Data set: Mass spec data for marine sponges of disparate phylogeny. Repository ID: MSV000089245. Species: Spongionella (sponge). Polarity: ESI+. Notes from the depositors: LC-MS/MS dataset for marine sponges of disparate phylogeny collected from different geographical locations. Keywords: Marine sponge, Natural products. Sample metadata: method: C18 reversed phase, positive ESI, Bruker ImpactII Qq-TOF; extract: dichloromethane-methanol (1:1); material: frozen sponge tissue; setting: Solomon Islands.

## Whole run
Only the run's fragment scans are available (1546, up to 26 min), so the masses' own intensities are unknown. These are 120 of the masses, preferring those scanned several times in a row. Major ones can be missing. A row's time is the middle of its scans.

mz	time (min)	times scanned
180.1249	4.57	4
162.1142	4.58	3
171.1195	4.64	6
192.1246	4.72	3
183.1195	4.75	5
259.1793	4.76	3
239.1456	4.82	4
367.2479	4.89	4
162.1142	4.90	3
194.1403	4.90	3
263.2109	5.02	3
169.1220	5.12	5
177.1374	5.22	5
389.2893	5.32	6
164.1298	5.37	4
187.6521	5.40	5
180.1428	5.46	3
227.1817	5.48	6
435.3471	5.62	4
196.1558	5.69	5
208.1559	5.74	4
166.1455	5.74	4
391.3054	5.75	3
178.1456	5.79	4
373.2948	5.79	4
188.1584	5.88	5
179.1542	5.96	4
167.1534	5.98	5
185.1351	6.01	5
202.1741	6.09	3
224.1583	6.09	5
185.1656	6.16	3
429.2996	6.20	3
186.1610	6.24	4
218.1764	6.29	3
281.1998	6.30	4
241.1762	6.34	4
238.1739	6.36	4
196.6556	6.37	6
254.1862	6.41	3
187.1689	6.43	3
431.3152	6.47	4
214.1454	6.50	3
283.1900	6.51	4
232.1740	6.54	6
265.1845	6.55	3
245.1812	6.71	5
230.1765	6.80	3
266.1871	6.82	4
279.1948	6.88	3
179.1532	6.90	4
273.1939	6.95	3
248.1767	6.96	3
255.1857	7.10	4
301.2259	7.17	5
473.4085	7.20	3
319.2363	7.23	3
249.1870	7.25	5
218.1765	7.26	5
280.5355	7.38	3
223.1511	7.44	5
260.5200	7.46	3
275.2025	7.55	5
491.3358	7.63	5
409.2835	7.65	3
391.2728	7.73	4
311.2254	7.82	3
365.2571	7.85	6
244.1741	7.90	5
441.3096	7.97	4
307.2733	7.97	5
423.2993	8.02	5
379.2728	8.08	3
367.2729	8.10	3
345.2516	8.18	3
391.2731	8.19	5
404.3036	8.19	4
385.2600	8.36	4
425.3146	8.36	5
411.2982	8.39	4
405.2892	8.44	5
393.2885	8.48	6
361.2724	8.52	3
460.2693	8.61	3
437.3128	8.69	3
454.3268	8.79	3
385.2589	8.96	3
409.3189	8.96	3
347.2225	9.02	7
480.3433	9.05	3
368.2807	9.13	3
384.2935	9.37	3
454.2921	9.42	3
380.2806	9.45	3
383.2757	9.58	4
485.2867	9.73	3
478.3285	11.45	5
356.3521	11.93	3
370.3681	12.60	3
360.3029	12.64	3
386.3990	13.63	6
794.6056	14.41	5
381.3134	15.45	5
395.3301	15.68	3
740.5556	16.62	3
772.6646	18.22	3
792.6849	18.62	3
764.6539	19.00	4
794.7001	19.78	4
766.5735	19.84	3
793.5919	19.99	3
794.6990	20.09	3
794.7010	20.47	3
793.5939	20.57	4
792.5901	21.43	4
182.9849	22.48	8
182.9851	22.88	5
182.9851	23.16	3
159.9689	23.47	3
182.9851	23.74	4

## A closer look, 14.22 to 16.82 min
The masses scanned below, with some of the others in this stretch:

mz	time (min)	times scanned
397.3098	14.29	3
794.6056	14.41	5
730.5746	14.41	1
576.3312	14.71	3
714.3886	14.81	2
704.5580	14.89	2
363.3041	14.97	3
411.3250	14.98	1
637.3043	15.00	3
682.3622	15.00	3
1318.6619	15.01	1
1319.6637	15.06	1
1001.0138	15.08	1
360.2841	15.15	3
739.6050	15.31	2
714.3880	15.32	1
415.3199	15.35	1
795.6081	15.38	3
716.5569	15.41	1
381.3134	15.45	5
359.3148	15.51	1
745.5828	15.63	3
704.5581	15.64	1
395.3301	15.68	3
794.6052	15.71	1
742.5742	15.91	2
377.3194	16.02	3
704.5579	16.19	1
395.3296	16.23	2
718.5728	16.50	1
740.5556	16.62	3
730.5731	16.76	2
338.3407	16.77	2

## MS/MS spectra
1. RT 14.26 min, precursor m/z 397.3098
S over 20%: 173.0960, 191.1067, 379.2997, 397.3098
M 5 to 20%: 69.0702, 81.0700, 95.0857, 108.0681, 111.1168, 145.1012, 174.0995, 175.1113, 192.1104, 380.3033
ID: Likely formula C27H40O2 ([M+H]+, ion C27H41O2+). Likely class: Steroids and steroid derivatives.
Ranked candidates for C27H40O2 [M+H]+:
CC(C)=CCCC(C)C1CCC2C3=C(CCC21C)C1(C)CCC(O)CC1=CC3=O (in silico): 0.13
not listed: 0.87
Assigned peaks:
397.3098: precursor
379.2997: C27H39O+ loss of H2O
191.1067: C12H15O2+
175.1113: C12H15O+
173.0960: C12H13O+
145.1012: C11H13+
111.1168: C8H15+
95.0857: C7H11+
81.0700: C6H9+
69.0702: C5H9+

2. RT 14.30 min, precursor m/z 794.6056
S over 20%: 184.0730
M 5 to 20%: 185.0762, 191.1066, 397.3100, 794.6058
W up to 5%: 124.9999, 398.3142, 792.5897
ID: Lipid: PC O-38:5 (C46H84NO7P, [M+H]+).
Assigned peaks:
794.6058: precursor
191.1066: C12H15O2+
184.0730: C5H15NO4P+

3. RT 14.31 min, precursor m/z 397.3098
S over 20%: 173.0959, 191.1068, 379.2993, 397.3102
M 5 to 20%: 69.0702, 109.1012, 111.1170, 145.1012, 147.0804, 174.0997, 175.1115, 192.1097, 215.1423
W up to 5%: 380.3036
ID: The ion is C27H41O2+. Likely class: Steroids and steroid derivatives.
Assigned peaks:
397.3102: precursor
379.2993: C27H39O+ loss of H2O
191.1068: C12H15O2+
175.1115: C12H15O+
173.0959: C12H13O+
145.1012: C11H13+
111.1170: C8H15+
109.1012: C8H13+
69.0702: C5H9+

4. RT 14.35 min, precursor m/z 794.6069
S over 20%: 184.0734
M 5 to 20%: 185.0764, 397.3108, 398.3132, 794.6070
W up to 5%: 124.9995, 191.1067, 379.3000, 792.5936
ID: Lipid: PC O-38:5 (C46H84NO7P, [M+H]+).
Assigned peaks:
794.6070: precursor
397.3108: C27H41O2+
191.1067: C12H15O2+
184.0734: C5H15NO4P+

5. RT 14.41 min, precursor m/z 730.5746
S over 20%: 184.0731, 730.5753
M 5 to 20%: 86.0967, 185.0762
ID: Ion formula probably C41H81NO7P+.
Assigned peaks:
730.5753: precursor
184.0731: C5H15NO4P+
86.0967: C5H12N+

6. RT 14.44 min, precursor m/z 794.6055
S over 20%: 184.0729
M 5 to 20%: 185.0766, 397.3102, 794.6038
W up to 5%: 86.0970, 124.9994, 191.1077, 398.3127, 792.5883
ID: Level 3: PC O-38:5 | C46H84NO7P | [M+H]+. Sum composition; the individual chains are not resolved.
Assigned peaks:
794.6038: precursor
184.0729: C5H15NO4P+

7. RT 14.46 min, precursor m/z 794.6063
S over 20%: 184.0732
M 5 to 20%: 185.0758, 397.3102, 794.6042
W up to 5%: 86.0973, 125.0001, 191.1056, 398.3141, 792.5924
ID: ether phosphatidylcholine; PC O-38:5; C46H84NO7P; [M+H]+.
Assigned peaks:
794.6042: precursor
184.0732: C5H15NO4P+

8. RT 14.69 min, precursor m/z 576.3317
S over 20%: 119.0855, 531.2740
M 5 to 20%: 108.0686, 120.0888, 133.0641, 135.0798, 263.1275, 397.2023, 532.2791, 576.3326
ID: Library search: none. Formula: undetermined. Neutral losses: C2H7N to 531.2740. Low-mass fragments fit 119.0855 C9H11+.

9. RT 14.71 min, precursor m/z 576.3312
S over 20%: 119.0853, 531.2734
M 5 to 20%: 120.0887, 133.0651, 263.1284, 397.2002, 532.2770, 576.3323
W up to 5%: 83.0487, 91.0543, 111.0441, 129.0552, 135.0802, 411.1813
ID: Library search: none. Formula: undetermined. Neutral losses: C2H7N to 531.2734. Low-mass fragments fit 119.0853 C9H11+.

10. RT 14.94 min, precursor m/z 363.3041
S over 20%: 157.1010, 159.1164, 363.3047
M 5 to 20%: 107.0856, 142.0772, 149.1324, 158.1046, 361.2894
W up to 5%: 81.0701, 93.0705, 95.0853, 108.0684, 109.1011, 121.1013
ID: Ion formula probably C27H39+.
Ranked candidates for C27H42O2 [M+H-2H2O]+:
CC(C)=CCCC(C)C1CCC2C3=CC=C4CC(O)CC(O)C4(C)C3CCC21C: 0.18
CC(C)=CCCC(C)C1CCC2C(C=CC3=C(C)C(O)CC(O)C3)=CCCC21C: 0.07
CC(C)CC=CC(C)C1CCC2C3=CC=C4C(O)C(O)CCC4(C)C3CCC21C (in silico): 0.03
not listed: 0.72
Assigned peaks:
363.3047: precursor
159.1164: C12H15+
157.1010: C12H13+
149.1324: C11H17+
121.1013: C9H13+
109.1011: C8H13+
107.0856: C8H11+
95.0853: C7H11+
93.0705: C7H9+
81.0701: C6H9+

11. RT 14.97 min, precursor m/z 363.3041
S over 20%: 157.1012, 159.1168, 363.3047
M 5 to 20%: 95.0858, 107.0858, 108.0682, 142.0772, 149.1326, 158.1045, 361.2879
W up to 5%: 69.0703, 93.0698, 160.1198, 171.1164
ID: Ion formula probably C27H39+.
Ranked candidates for C27H42O2 [M+H-2H2O]+:
CC(C)=CCCC(C)C1CCC2C3=CC=C4CC(O)CC(O)C4(C)C3CCC21C: 0.18
CC(C)=CCCC(C)C1CCC2C(C=CC3=C(C)C(O)CC(O)C3)=CCCC21C: 0.07
CC(C)CC=CC(C)C1CCC2C3=CC=C4C(O)C(O)CCC4(C)C3CCC21C (in silico): 0.03
not listed: 0.72
Assigned peaks:
363.3047: precursor
171.1164: C13H15+ loss of C14H24
159.1168: C12H15+
157.1012: C12H13+
149.1326: C11H17+
107.0858: C8H11+
95.0858: C7H11+
93.0698: C7H9+
69.0703: C5H9+

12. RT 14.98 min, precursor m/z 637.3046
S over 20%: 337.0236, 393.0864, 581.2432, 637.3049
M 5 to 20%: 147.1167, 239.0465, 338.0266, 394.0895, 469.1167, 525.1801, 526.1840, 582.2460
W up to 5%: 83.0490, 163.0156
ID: Ion formula probably C33H51O8P2+.
Ranked candidates for C33H50O8P2 [M+H]+:
CC(C)(C)c1ccc(OP2(=O)OCC3(CO2)COP(=O)(Oc2ccc(C(C)(C)C)cc2C(C)(C)C)OC3)c(C(C)(C)C)c1: 0.47
not listed: 0.53
Assigned peaks:
637.3049: precursor
581.2432: C29H43O8P2+ loss of C4H8
525.1801: C25H35O8P2+ loss of C8H16
469.1167: C21H27O8P2+ loss of C12H24
393.0864: C15H23O8P2+
239.0465: C11H12O4P+
163.0156: C5H8O4P+
147.1167: C11H15+
83.0490: C5H7O+

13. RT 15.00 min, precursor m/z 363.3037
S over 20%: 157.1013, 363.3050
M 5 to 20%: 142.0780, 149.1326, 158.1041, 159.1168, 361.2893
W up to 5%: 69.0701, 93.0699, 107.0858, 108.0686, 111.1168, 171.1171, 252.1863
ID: Ion formula probably C27H39+.
Ranked candidates for C27H42O2 [M+H-2H2O]+:
CC(C)=CCCC(C)C1CCC2C3=CC=C4CC(O)CC(O)C4(C)C3CCC21C: 0.18
CC(C)=CCCC(C)C1CCC2C(C=CC3=C(C)C(O)CC(O)C3)=CCCC21C: 0.07
CC(C)CC=CC(C)C1CCC2C3=CC=C4C(O)C(O)CCC4(C)C3CCC21C (in silico): 0.03
not listed: 0.72
Assigned peaks:
363.3050: precursor
171.1171: C13H15+ loss of C14H24
159.1168: C12H15+
157.1013: C12H13+
149.1326: C11H17+
111.1168: C8H15+
107.0858: C8H11+
93.0699: C7H9+
69.0701: C5H9+

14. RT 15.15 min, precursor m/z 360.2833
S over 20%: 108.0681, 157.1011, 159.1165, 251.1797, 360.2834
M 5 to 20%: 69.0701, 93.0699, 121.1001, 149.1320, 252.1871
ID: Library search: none. Formula: undetermined. Low-mass fragments fit 159.1165 C12H15+, 157.1011 C12H13+, 149.1320 C11H17+, 93.0699 C7H9+, 69.0701 C5H9+.

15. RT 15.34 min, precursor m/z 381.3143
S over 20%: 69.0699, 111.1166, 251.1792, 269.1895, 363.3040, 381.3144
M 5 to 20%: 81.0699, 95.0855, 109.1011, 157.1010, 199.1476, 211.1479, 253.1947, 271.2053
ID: The ion is C27H41O+. Likely class: Steroids and steroid derivatives.
Assigned peaks:
381.3144: precursor
363.3040: C27H39+ loss of H2O
271.2053: C19H27O+ loss of C8H14
269.1895: C19H25O+ loss of C8H16
253.1947: C19H25+ loss of C8H16O
251.1792: C19H23+ loss of C8H18O
211.1479: C16H19+ loss of C11H22O
199.1476: C15H19+ loss of C12H22O
157.1010: C12H13+
111.1166: C8H15+
109.1011: C8H13+
95.0855: C7H11+
81.0699: C6H9+
69.0699: C5H9+

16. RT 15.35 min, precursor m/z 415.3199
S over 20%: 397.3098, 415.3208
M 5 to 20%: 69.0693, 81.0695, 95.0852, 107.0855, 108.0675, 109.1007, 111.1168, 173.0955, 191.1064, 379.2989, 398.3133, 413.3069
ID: The ion is C27H43O3+. Likely class: Steroids and steroid derivatives.
Assigned peaks:
415.3208: precursor
397.3098: C27H41O2+ loss of H2O
379.2989: C27H39O+ loss of 2 H2O
191.1064: C12H15O2+
173.0955: C12H13O+
111.1168: C8H15+
109.1007: C8H13+
107.0855: C8H11+
95.0852: C7H11+
81.0695: C6H9+
69.0693: C5H9+

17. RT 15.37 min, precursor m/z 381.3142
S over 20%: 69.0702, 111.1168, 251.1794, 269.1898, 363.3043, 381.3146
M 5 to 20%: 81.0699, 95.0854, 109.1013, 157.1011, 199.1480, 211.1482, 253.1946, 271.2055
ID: The ion is C27H41O+. Likely class: Steroids and steroid derivatives.
Assigned peaks:
381.3146: precursor
363.3043: C27H39+ loss of H2O
271.2055: C19H27O+ loss of C8H14
269.1898: C19H25O+ loss of C8H16
253.1946: C19H25+ loss of C8H16O
251.1794: C19H23+ loss of C8H18O
211.1482: C16H19+ loss of C11H22O
199.1480: C15H19+ loss of C12H22O
157.1011: C12H13+
111.1168: C8H15+
109.1013: C8H13+
95.0854: C7H11+
81.0699: C6H9+
69.0702: C5H9+

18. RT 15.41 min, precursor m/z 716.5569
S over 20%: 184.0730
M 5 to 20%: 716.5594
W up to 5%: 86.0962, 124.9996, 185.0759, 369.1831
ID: Level 3: PC O-32:2 | C40H78NO7P | [M+H]+. Only the total of carbons and double bonds is known.
Assigned peaks:
716.5594: precursor
184.0730: C5H15NO4P+

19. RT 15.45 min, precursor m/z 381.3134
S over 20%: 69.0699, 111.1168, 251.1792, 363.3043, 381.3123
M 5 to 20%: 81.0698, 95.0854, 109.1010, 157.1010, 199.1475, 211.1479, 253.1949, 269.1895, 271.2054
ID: The ion is C27H41O+. Likely class: Steroids and steroid derivatives.
Assigned peaks:
381.3123: precursor
363.3043: C27H39+ loss of H2O
271.2054: C19H27O+ loss of C8H14
269.1895: C19H25O+ loss of C8H16
253.1949: C19H25+ loss of C8H16O
251.1792: C19H23+ loss of C8H18O
211.1479: C16H19+ loss of C11H22O
199.1475: C15H19+ loss of C12H22O
157.1010: C12H13+
111.1168: C8H15+
109.1010: C8H13+
95.0854: C7H11+
81.0698: C6H9+
69.0699: C5H9+

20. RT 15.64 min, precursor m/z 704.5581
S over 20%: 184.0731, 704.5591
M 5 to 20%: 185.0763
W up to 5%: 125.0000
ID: Probably PC O-31:1, C39H78NO7P, as [M+H]+.
Assigned peaks:
704.5591: precursor
184.0731: C5H15NO4P+

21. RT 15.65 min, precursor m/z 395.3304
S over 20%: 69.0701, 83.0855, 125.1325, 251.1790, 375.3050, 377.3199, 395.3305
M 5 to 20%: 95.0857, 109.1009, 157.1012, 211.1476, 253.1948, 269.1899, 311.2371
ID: The ion is C28H43O+. Likely class: Steroids and steroid derivatives.
Ranked candidates:
CC(C)C(C)C=CC(C)C1CC=C2C3=C(CCC21C)C1(C)CCC(O)CC1=CC3 as [M+H]+: 0.25
Cerevisterol, CC(C)C(C)C=CC(C)C1CCC2C3=CC(O)C4(O)CC(O)CCC4(C)C3CCC21C as [M+H-2H2O]+: 0.12
not listed: 0.63
Assigned peaks:
395.3305: precursor
377.3199: C28H41+ loss of H2O
311.2371: C22H31O+ loss of C6H12
269.1899: C19H25O+ loss of C9H18
253.1948: C19H25+ loss of C9H18O
251.1790: C19H23+ loss of C9H20O
211.1476: C16H19+ loss of C12H24O
157.1012: C12H13+
125.1325: C9H17+
109.1009: C8H13+
95.0857: C7H11+
83.0855: C6H11+
69.0701: C5H9+

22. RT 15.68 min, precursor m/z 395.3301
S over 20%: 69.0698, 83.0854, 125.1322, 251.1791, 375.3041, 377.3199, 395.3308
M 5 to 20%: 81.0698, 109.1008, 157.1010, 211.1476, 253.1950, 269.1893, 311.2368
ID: Likely formula C28H42O ([M+H]+, ion C28H43O+). Likely class: Steroids and steroid derivatives.
Ranked candidates:
CC(C)C(C)C=CC(C)C1CC=C2C3=C(CCC21C)C1(C)CCC(O)CC1=CC3 as [M+H]+: 0.34
Cerevisterol, CC(C)C(C)C=CC(C)C1CCC2C3=CC(O)C4(O)CC(O)CCC4(C)C3CCC21C as [M+H-2H2O]+: 0.14
not listed: 0.52
Assigned peaks:
395.3308: precursor
377.3199: C28H41+ loss of H2O
311.2368: C22H31O+ loss of C6H12
269.1893: C19H25O+ loss of C9H18
253.1950: C19H25+ loss of C9H18O
251.1791: C19H23+ loss of C9H20O
211.1476: C16H19+ loss of C12H24O
157.1010: C12H13+
125.1322: C9H17+
109.1008: C8H13+
83.0854: C6H11+
81.0698: C6H9+
69.0698: C5H9+

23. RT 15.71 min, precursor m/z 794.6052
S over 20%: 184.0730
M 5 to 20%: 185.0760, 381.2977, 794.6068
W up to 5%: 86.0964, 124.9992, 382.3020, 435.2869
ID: Lipid: PC O-38:5 (C46H84NO7P, [M+H]+). Sum composition; the individual chains are not resolved.
Assigned peaks:
794.6068: precursor
381.2977: C23H41O4+
184.0730: C5H15NO4P+

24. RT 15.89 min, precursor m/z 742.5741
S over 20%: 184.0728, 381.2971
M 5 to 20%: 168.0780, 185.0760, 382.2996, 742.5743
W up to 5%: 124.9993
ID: [M+H]+ of PC O-34:3, C42H80NO7P (rule-based lipid annotation). Sum composition; the individual chains are not resolved.
Assigned peaks:
742.5743: precursor
381.2971: C23H41O4+
184.0728: C5H15NO4P+
168.0780: C5H15NO3P+
124.9993: C2H6O4P+

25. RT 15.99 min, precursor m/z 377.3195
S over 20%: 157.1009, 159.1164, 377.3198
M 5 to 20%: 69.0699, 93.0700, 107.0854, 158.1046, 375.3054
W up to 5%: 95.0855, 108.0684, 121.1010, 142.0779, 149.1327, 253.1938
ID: The ion is C28H41+.
Assigned peaks:
377.3198: precursor
253.1938: C19H25+ loss of C9H16
159.1164: C12H15+
157.1009: C12H13+
149.1327: C11H17+
121.1010: C9H13+
107.0854: C8H11+
95.0855: C7H11+
93.0700: C7H9+
69.0699: C5H9+

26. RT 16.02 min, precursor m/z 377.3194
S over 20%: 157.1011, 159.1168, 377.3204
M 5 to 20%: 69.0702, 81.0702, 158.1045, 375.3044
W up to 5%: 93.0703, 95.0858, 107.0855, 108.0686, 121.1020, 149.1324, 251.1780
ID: The ion is C28H41+.
Assigned peaks:
377.3204: precursor
251.1780: C19H23+ loss of C9H18
159.1168: C12H15+
157.1011: C12H13+
149.1324: C11H17+
121.1020: C9H13+
107.0855: C8H11+
95.0858: C7H11+
93.0703: C7H9+
81.0702: C6H9+
69.0702: C5H9+

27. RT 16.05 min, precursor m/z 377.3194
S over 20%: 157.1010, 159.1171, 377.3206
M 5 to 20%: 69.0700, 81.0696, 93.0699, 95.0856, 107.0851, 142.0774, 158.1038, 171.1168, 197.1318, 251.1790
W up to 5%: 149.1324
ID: The ion is C28H41+.
Ranked candidates for C28H44O2 [M+H-2H2O]+:
CC1=C(C=CC2=CCCC3(C)C2CCC3C(C)C=CC(C)C(C)C)CC(O)CC1O: 0.06
CC(C)C(C)C=CC(C)C1CCC2C3=C(CCC21C)C1(C)CCC(O)CC1(O)C=C3 (in silico): 0.05
not listed: 0.89
Assigned peaks:
377.3206: precursor
251.1790: C19H23+ loss of C9H18
197.1318: C15H17+ loss of C13H24
171.1168: C13H15+
159.1171: C12H15+
157.1010: C12H13+
149.1324: C11H17+
107.0851: C8H11+
95.0856: C7H11+
93.0699: C7H9+
81.0696: C6H9+
69.0700: C5H9+

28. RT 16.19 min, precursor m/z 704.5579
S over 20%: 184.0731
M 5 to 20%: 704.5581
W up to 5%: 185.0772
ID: Likely formula C39H78NO7P ([M+H]+, ion C39H79NO7P+). Likely class: Glycerophospholipids.
Assigned peaks:
704.5581: precursor
184.0731: C5H15NO4P+

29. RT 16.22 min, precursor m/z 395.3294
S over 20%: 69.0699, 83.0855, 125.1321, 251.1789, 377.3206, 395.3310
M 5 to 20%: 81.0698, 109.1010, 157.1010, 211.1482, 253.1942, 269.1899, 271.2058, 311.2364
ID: The ion is C28H43O+. Likely class: Steroids and steroid derivatives.
Ranked candidates:
CC(C)C(C)C=CC(C)C1CC=C2C3=C(CCC21C)C1(C)CCC(O)CC1=CC3 as [M+H]+: 0.21
Cerevisterol, CC(C)C(C)C=CC(C)C1CCC2C3=CC(O)C4(O)CC(O)CCC4(C)C3CCC21C as [M+H-2H2O]+: 0.05
Ergosta-4,6,8,22E-tetraen-11beta-OL, CC(C)C(C)C=CC(C)C1CCC2C3=C(C(O)CC21C)C1(C)CCCC=C1C=C3 as [M+H]+: 0.04
5,6-Epoxyergosterol, CC(C)C(C)C=CC(C)C1CCC2C3=CC4OC45CC(O)CCC5(C)C3CCC21C as [M+H-H2O]+: 0.03
not listed: 0.67
Assigned peaks:
395.3310: precursor
377.3206: C28H41+ loss of H2O
311.2364: C22H31O+ loss of C6H12
271.2058: C19H27O+ loss of C9H16
269.1899: C19H25O+ loss of C9H18
253.1942: C19H25+ loss of C9H18O
251.1789: C19H23+ loss of C9H20O
211.1482: C16H19+ loss of C12H24O
157.1010: C12H13+
125.1321: C9H17+
109.1010: C8H13+
83.0855: C6H11+
81.0698: C6H9+
69.0699: C5H9+

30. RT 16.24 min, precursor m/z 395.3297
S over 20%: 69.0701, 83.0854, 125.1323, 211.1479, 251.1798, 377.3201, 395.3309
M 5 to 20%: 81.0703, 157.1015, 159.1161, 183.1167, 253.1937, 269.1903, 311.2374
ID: Likely formula C28H42O ([M+H]+, ion C28H43O+). Likely class: Steroids and steroid derivatives.
Ranked candidates:
CC(C)C(C)C=CC(C)C1CC=C2C3=C(CCC21C)C1(C)CCC(O)CC1=CC3 as [M+H]+: 0.34
Cerevisterol, CC(C)C(C)C=CC(C)C1CCC2C3=CC(O)C4(O)CC(O)CCC4(C)C3CCC21C as [M+H-2H2O]+: 0.14
not listed: 0.52
Assigned peaks:
395.3309: precursor
377.3201: C28H41+ loss of H2O
311.2374: C22H31O+ loss of C6H12
269.1903: C19H25O+ loss of C9H18
253.1937: C19H25+ loss of C9H18O
251.1798: C19H23+ loss of C9H20O
211.1479: C16H19+ loss of C12H24O
183.1167: C14H15+
159.1161: C12H15+
157.1015: C12H13+
125.1323: C9H17+
83.0854: C6H11+
81.0703: C6H9+
69.0701: C5H9+

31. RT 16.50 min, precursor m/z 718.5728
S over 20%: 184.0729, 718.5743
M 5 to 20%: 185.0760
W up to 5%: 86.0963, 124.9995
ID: Level 3: PC O-32:1 | C40H80NO7P | [M+H]+.
Assigned peaks:
718.5743: precursor
184.0729: C5H15NO4P+

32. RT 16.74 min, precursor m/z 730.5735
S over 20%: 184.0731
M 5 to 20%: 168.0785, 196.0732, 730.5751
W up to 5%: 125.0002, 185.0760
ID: The ion is C41H81NO7P+. Likely class: Glycerophospholipids.
Assigned peaks:
730.5751: precursor
196.0732: C6H15NO4P+
184.0731: C5H15NO4P+
168.0785: C5H15NO3P+

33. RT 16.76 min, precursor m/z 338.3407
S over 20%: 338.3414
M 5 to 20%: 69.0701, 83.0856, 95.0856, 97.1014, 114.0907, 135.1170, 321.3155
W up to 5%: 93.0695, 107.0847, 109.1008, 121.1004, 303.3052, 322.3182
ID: Likely formula C22H43NO ([M+H]+, ion C22H44NO+). Likely class: Fatty Acyls.
Assigned peaks:
338.3414: precursor
321.3155: C22H41O+ loss of NH3
303.3052: C22H39+ loss of H2O + NH3
135.1170: C10H15+
121.1004: C9H13+
114.0907: C6H12NO+
109.1008: C8H13+
107.0847: C8H11+
97.1014: C7H13+
95.0856: C7H11+
93.0695: C7H9+
83.0856: C6H11+
69.0701: C5H9+

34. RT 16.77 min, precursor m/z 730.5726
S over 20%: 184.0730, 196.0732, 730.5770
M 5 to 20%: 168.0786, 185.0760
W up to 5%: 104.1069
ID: The ion is C41H81NO7P+. Likely class: Glycerophospholipids.
Assigned peaks:
730.5770: precursor
196.0732: C6H15NO4P+
184.0730: C5H15NO4P+
168.0786: C5H15NO3P+
104.1069: C5H14NO+

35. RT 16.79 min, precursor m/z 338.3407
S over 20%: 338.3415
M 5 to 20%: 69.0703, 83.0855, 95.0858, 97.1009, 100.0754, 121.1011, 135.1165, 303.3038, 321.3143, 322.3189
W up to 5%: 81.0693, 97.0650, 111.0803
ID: [M+H]+ of FA 22:1 amide, C22H43NO.
Assigned peaks:
338.3415: precursor
321.3143: C22H41O+ loss of NH3
303.3038: C22H39+ loss of H2O + NH3
135.1165: C10H15+
121.1011: C9H13+
111.0803: C7H11O+
100.0754: C5H10NO+
97.1009: C7H13+
97.0650: C6H9O+
95.0858: C7H11+
83.0855: C6H11+
81.0693: C6H9+
69.0703: C5H9+

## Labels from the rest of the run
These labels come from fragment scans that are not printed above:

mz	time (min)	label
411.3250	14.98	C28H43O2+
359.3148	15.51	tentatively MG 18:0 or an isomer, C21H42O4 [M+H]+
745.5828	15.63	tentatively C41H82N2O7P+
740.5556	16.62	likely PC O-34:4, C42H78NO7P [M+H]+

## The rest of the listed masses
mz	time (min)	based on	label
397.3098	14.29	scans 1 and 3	probably C27H40O2 [M+H]+
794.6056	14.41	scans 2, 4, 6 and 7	PC O-38:5, C46H84NO7P [M+H]+
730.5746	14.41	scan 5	tentatively C41H81NO7P+
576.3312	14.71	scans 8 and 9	unknown
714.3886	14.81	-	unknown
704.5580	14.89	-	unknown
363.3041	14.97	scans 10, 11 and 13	tentatively C27H39+
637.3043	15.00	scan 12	tentatively C33H51O8P2+
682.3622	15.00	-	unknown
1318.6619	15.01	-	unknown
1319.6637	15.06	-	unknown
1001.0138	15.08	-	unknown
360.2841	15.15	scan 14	unknown
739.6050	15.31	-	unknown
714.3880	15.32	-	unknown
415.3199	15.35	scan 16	C27H43O3+
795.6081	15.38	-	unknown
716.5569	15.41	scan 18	PC O-32:2, C40H78NO7P [M+H]+
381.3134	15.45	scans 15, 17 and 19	C27H41O+
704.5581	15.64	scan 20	likely PC O-31:1, C39H78NO7P [M+H]+
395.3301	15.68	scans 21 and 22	probably C28H42O [M+H]+
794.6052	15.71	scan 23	PC O-38:5, C46H84NO7P [M+H]+
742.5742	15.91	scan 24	PC O-34:3, C42H80NO7P [M+H]+
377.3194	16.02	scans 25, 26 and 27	C28H41+
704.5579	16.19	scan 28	probably C39H78NO7P [M+H]+
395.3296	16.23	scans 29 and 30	probably C28H42O [M+H]+
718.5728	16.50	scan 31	PC O-32:1, C40H80NO7P [M+H]+
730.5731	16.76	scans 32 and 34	C41H81NO7P+
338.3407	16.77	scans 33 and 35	FA 22:1 amide, C22H43NO [M+H]+, usually a lab contaminant